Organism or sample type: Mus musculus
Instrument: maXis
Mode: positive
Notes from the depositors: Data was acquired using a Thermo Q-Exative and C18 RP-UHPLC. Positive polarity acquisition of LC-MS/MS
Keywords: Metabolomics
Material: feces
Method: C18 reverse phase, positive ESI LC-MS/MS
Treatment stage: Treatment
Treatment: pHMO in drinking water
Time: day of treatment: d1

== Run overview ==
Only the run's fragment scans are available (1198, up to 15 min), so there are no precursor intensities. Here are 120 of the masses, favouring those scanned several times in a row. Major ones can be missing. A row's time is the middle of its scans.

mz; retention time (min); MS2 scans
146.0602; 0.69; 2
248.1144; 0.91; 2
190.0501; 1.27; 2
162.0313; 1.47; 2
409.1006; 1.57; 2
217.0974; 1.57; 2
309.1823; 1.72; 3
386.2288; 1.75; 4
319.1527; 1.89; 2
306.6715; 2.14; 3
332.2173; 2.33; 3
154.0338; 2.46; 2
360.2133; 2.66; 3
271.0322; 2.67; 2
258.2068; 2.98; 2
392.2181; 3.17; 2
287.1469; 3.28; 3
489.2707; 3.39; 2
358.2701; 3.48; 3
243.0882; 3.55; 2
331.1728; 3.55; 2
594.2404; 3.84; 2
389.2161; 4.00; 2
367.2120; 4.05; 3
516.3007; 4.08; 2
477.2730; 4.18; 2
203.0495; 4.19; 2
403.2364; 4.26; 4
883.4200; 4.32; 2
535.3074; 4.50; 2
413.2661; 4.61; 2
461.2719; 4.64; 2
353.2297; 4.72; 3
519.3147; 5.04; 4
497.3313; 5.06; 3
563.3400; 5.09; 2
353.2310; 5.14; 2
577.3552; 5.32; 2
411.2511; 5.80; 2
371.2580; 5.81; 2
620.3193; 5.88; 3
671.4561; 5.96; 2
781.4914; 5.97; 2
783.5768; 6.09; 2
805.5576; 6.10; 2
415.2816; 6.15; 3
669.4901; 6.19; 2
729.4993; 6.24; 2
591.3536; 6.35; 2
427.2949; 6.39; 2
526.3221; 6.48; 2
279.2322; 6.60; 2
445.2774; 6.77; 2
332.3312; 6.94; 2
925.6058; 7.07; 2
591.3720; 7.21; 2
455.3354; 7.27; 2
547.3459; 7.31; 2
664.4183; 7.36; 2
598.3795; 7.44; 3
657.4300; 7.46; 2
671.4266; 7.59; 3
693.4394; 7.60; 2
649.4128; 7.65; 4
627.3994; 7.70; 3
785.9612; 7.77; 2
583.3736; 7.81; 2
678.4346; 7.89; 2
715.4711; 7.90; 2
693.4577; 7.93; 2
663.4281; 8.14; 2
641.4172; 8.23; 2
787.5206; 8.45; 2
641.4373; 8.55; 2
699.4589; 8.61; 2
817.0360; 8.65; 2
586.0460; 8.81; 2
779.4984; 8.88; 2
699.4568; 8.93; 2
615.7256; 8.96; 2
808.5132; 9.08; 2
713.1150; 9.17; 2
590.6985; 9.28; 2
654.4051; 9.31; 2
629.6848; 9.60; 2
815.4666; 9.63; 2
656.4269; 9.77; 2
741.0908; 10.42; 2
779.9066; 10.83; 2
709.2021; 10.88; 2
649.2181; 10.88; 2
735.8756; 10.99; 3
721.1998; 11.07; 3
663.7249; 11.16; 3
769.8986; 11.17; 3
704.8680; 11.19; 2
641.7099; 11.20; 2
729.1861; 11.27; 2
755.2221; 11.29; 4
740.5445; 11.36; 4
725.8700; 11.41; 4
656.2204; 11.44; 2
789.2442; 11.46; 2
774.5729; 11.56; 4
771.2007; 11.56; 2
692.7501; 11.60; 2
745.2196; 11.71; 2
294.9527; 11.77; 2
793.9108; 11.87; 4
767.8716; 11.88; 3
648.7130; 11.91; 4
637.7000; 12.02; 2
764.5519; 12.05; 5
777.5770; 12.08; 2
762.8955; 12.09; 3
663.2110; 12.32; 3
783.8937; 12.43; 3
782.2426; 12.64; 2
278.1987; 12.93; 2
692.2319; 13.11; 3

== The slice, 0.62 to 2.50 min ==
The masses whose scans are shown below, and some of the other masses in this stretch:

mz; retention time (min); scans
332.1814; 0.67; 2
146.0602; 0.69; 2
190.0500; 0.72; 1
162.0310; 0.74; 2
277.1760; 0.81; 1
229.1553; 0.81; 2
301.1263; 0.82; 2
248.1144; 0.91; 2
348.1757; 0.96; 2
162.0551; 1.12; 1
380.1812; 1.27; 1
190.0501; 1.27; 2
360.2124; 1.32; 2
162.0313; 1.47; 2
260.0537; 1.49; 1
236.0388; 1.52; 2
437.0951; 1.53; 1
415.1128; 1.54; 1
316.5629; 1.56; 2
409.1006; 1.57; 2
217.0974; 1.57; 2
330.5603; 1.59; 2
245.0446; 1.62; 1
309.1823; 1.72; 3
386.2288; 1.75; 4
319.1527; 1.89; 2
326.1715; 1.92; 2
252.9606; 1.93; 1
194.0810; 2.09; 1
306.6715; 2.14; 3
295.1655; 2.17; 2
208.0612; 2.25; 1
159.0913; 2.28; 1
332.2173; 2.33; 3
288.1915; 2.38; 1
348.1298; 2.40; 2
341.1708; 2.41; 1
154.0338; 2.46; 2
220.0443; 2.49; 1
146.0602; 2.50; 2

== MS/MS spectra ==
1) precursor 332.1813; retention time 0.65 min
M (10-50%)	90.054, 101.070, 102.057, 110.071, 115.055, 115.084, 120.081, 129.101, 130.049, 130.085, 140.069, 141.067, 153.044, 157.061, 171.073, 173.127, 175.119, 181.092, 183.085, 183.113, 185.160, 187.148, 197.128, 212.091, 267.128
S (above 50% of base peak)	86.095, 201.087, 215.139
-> Neutral losses: C8H13NO5 to 129.101. Low-mass fragments fit 120.081 C8H10N+, 115.055 C9H7+, 101.070 C4H9N2O+, 90.054 C3H8NO2+, 86.095 C5H12N+. Often a marker: 120.081 (phenylalanine immonium), 86.095 (leucine or isoleucine immonium); isomers are possible. Formula candidates: C14H26N3O6+, score 0.15.

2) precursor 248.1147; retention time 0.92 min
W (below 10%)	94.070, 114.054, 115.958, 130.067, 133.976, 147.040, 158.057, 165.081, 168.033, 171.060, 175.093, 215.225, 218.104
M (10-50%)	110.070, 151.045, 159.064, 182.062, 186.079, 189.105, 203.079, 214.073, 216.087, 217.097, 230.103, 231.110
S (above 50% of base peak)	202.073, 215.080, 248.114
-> Best ion formula, uncertain: C11H14N5O2+. Estimated probability 0.55.
Possible structures for C11H13N5O2 [M+H]+ (probability):
  CC(CO)c1cn2c3nc[nH]c3c(=O)n(C)c2n1 (in silico), p=0.13
  none of these, p=0.87
Peak assignments:
  110.070 C5H8N3+
  114.054 C5H8NO2+
  202.073 C9H8N5O+ loss of C2H6O
  214.073 C10H8N5O+
  216.087 C10H10N5O+ loss of CH4O
  218.104 C10H12N5O+ loss of CH2O
  230.103 C11H12N5O+ loss of H2O
  248.114 precursor

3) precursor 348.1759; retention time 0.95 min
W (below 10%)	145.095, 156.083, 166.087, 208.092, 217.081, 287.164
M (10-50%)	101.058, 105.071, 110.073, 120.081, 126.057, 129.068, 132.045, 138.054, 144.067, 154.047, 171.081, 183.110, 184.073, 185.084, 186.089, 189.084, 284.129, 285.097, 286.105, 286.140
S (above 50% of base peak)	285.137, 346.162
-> Low-mass fragments fit 120.081 C8H10N+, 105.071 C8H9+. Often a marker: 120.081 (phenylalanine immonium); isomers are possible.

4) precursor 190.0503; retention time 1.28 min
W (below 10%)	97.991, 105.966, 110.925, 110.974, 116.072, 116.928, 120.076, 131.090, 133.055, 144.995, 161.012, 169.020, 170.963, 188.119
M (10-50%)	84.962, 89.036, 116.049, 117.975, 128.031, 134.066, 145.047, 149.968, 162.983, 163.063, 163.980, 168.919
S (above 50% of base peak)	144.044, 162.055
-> Likely formula C10H7NO3 ([M+H]+, ion C10H8NO3+). Estimated probability 0.80.
Peak assignments:
  116.049 C8H6N+ loss of C2H2O3
  144.044 C9H6NO+ loss of CH2O2
  162.055 C9H8NO2+ loss of CO

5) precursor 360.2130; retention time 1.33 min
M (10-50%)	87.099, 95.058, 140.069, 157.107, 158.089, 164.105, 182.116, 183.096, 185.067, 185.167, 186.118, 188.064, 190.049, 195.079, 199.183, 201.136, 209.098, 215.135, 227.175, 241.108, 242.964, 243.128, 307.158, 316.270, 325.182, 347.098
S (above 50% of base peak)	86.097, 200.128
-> Best ion formula, uncertain: C16H30N3O6+. The call may need more than this one scan.

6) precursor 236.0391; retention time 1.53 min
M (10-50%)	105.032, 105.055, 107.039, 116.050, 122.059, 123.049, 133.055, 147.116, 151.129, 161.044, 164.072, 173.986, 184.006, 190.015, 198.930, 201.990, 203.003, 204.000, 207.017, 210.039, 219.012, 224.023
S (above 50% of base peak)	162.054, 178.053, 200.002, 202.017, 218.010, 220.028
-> Low-mass fragments fit 116.050 C8H6N+, 105.055 C4H9O3+.

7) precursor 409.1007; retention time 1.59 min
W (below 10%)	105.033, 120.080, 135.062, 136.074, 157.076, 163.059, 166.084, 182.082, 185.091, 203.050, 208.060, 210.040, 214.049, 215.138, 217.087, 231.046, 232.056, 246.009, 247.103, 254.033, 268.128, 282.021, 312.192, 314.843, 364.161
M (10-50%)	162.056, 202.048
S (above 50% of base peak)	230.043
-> Formula candidates: C17H21N4O4S2+, score 0.11.

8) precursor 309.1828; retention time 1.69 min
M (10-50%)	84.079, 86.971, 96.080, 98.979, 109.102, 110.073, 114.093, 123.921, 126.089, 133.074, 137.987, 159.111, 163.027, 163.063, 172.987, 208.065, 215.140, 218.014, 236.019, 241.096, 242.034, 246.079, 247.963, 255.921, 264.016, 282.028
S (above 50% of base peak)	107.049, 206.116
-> Best ion formula, uncertain: C16H25N2O4+. A better scan would help confirm this. Some main peaks are unassigned, so the spectrum may be mixed.

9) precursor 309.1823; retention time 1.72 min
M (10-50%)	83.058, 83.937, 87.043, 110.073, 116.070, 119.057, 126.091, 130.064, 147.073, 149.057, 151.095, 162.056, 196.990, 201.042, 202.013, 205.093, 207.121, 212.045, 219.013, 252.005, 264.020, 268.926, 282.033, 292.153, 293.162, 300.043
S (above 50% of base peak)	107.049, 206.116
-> Best ion formula, uncertain: C16H25N2O4+. A better scan would help confirm this. Estimated probability 0.86.
Peak assignments:
  87.043 C4H7O2+
  107.049 C7H7O+
  116.070 C5H10NO2+
  126.091 C7H12NO+
  149.057 C4H9N2O4+
  162.056 C9H8NO2+
  206.116 C12H16NO2+
  292.153 C16H22NO4+ loss of NH3

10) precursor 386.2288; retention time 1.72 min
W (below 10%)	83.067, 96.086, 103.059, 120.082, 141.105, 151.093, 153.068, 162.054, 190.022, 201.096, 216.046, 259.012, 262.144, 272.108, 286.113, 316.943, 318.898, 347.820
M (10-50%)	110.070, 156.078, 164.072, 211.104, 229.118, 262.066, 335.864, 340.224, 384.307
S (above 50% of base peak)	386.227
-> Neutral losses: CH2O2 to 340.224. Low-mass fragments fit 120.082 C8H10N+. Often a marker: 120.082 (phenylalanine immonium); isomers are possible.

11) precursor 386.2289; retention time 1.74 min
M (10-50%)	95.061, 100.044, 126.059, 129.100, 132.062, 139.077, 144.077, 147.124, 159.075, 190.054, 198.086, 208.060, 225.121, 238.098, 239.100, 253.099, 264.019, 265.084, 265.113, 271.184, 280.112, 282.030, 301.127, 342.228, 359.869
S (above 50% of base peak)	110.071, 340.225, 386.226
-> Neutral losses: CH2O2 to 340.225. Low-mass fragments fit 147.124 C5H15N4O+, 95.061 C5H7N2+.

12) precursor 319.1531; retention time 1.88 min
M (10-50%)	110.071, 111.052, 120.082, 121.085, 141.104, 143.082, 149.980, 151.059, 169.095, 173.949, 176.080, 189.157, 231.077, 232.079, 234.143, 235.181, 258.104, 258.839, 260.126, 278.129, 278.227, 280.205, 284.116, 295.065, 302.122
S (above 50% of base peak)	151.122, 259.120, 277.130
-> Best ion formula, uncertain: C14H19N6O3+. A better scan would help confirm this.

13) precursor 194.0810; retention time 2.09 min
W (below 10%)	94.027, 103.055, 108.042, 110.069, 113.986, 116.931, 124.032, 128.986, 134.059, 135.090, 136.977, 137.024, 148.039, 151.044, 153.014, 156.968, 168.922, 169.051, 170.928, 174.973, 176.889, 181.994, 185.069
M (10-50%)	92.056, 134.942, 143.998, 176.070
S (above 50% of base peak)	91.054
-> Likely formula C10H11NO3 ([M+H]+, ion C10H12NO3+). Estimated probability 0.92.
Possible structures for C10H11NO3 [M+H]+ (probability):
  Phenylacetylglycine, O=C(O)CNC(=O)Cc1ccccc1, p=0.07
  3-(benzylamino)-3-oxopropanoic acid, O=C(O)CC(=O)NCc1ccccc1, p=0.03
  none of these, p=0.90
Peak assignments:
  91.054 C7H7+
  103.055 C8H7+ loss of C2H5NO3
  134.059 C8H8NO+ loss of C2H4O2
  137.024 C7H5O3+ loss of C3H7N
  148.039 C8H6NO2+ loss of C2H6O
  176.070 C10H10NO2+ loss of H2O

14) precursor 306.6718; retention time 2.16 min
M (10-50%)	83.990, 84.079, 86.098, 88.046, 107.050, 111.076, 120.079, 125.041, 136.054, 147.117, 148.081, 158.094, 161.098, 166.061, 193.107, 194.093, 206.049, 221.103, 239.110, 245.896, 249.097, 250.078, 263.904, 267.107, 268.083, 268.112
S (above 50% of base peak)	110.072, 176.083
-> No confident match or formula.

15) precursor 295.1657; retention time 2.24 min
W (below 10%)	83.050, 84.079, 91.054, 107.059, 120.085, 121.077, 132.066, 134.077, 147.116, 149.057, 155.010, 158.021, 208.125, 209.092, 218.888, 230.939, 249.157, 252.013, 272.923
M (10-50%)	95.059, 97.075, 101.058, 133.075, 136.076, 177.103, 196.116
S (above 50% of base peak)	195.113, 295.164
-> Best ion formula, uncertain: C15H23N2O4+. Estimated probability 0.61.
Peak assignments:
  83.050 C5H7O+
  95.059 C5H7N2+
  97.075 C5H9N2+
  121.077 C7H9N2+
  132.066 C5H10NO3+
  136.076 C8H10NO+
  177.103 C10H13N2O+
  195.113 C10H15N2O2+
  209.092 C10H13N2O3+ loss of C5H10O
  295.164 precursor

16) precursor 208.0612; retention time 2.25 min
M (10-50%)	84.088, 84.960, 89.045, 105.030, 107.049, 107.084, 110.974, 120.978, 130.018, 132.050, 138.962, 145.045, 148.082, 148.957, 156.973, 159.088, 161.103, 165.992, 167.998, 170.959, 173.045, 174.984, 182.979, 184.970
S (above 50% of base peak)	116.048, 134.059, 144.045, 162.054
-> Composition C10H10NO4+; not identified further. Some main peaks are unassigned, so the spectrum may be mixed.

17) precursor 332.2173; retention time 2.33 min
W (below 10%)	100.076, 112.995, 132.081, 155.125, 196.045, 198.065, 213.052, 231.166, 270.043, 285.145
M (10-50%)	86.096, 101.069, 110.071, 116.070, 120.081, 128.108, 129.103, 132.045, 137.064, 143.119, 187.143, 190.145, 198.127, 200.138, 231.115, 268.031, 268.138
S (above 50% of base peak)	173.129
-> Likely formula C15H29N3O5 ([M+H]+, ion C15H30N3O5+). A better scan would help confirm this. Estimated probability 0.90.
Possible structures for C15H29N3O5 [M+H]+ (probability):
  Thr-Val-Ile, CCC(C)C(NC(=O)C(NC(=O)C(N)C(C)O)C(C)C)C(=O)O, p=0.15
  Thr-Val-Leu, CC(C)CC(NC(=O)C(NC(=O)C(N)C(C)O)C(C)C)C(=O)O, p=0.14
  none of these, p=0.71
Peak assignments:
  86.096 C5H12N+
  100.076 C5H10NO+
  110.071 C5H8N3+
  116.070 C5H10NO2+
  120.081 C8H10N+
  128.108 C7H14NO+
  129.103 C6H13N2O+
  132.045 C8H6NO+
  132.081 C9H10N+
  143.119 C7H15N2O+
  173.129 C8H17N2O2+
  187.143 C9H19N2O2+
  190.145 C9H20NO3+
  198.127 C14H16N+
  200.138 C9H18N3O2+

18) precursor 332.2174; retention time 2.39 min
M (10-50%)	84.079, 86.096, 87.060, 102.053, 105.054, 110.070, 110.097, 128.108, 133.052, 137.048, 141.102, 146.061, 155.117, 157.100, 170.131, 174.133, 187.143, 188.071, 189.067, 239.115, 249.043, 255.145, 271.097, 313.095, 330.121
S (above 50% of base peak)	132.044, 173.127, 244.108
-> Likely formula C15H29N3O5 ([M+H]+, ion C15H30N3O5+). A better scan would help confirm this. Estimated probability 0.88.
Possible structures for C15H29N3O5 [M+H]+ (probability):
  Thr-Val-Ile, CCC(C)C(NC(=O)C(NC(=O)C(N)C(C)O)C(C)C)C(=O)O, p=0.15
  Thr-Val-Leu, CC(C)CC(NC(=O)C(NC(=O)C(N)C(C)O)C(C)C)C(=O)O, p=0.14
  none of these, p=0.71
Peak assignments:
  86.096 C5H12N+
  105.054 C4H9O3+
  110.097 C7H12N+
  128.108 C7H14NO+
  132.044 C8H6NO+
  141.102 C7H13N2O+
  146.061 C9H8NO+
  155.117 C8H15N2O+
  173.127 C8H17N2O2+
  187.143 C9H19N2O2+

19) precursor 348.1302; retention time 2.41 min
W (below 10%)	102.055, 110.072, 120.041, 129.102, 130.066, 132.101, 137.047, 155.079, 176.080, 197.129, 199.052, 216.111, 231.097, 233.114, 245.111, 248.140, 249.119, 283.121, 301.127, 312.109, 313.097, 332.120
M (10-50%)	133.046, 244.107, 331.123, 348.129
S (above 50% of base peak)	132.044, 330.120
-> Neutral losses: H2O to 330.120. Low-mass fragments fit 130.066 C9H8N+.

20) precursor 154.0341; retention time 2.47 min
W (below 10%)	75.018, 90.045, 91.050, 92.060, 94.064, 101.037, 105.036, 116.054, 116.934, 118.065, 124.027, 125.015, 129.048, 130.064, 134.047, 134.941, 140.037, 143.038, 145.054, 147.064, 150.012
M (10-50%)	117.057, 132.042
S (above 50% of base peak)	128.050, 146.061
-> No annotation.

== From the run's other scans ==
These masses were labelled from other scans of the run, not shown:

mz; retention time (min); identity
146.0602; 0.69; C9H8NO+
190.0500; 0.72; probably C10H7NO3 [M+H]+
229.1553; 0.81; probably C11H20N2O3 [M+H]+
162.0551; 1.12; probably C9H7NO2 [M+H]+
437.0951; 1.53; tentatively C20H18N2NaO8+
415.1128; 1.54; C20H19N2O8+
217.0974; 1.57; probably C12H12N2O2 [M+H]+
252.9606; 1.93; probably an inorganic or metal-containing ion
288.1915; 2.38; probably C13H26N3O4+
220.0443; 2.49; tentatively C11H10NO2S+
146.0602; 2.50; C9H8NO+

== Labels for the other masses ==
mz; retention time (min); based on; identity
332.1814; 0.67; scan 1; not assigned
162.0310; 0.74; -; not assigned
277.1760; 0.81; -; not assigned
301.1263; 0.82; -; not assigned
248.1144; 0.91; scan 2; tentatively C11H14N5O2+
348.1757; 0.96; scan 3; not assigned
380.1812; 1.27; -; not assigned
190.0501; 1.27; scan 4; probably C10H7NO3 [M+H]+
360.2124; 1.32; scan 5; tentatively C16H30N3O6+
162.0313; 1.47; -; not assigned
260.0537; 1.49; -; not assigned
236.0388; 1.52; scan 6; not assigned
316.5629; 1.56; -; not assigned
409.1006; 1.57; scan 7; not assigned
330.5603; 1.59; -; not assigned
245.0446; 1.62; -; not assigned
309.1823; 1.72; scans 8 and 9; tentatively C16H25N2O4+ (the spectrum may be mixed)
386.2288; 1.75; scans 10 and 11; not assigned
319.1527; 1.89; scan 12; tentatively C14H19N6O3+
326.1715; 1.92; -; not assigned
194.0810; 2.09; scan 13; probably C10H11NO3 [M+H]+
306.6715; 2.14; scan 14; not assigned
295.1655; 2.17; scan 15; tentatively C15H23N2O4+
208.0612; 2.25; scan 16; probably C10H10NO4+ (the spectrum may be mixed)
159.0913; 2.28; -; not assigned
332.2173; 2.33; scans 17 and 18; probably C15H29N3O5 [M+H]+
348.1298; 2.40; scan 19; not assigned
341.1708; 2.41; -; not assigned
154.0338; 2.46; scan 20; not assigned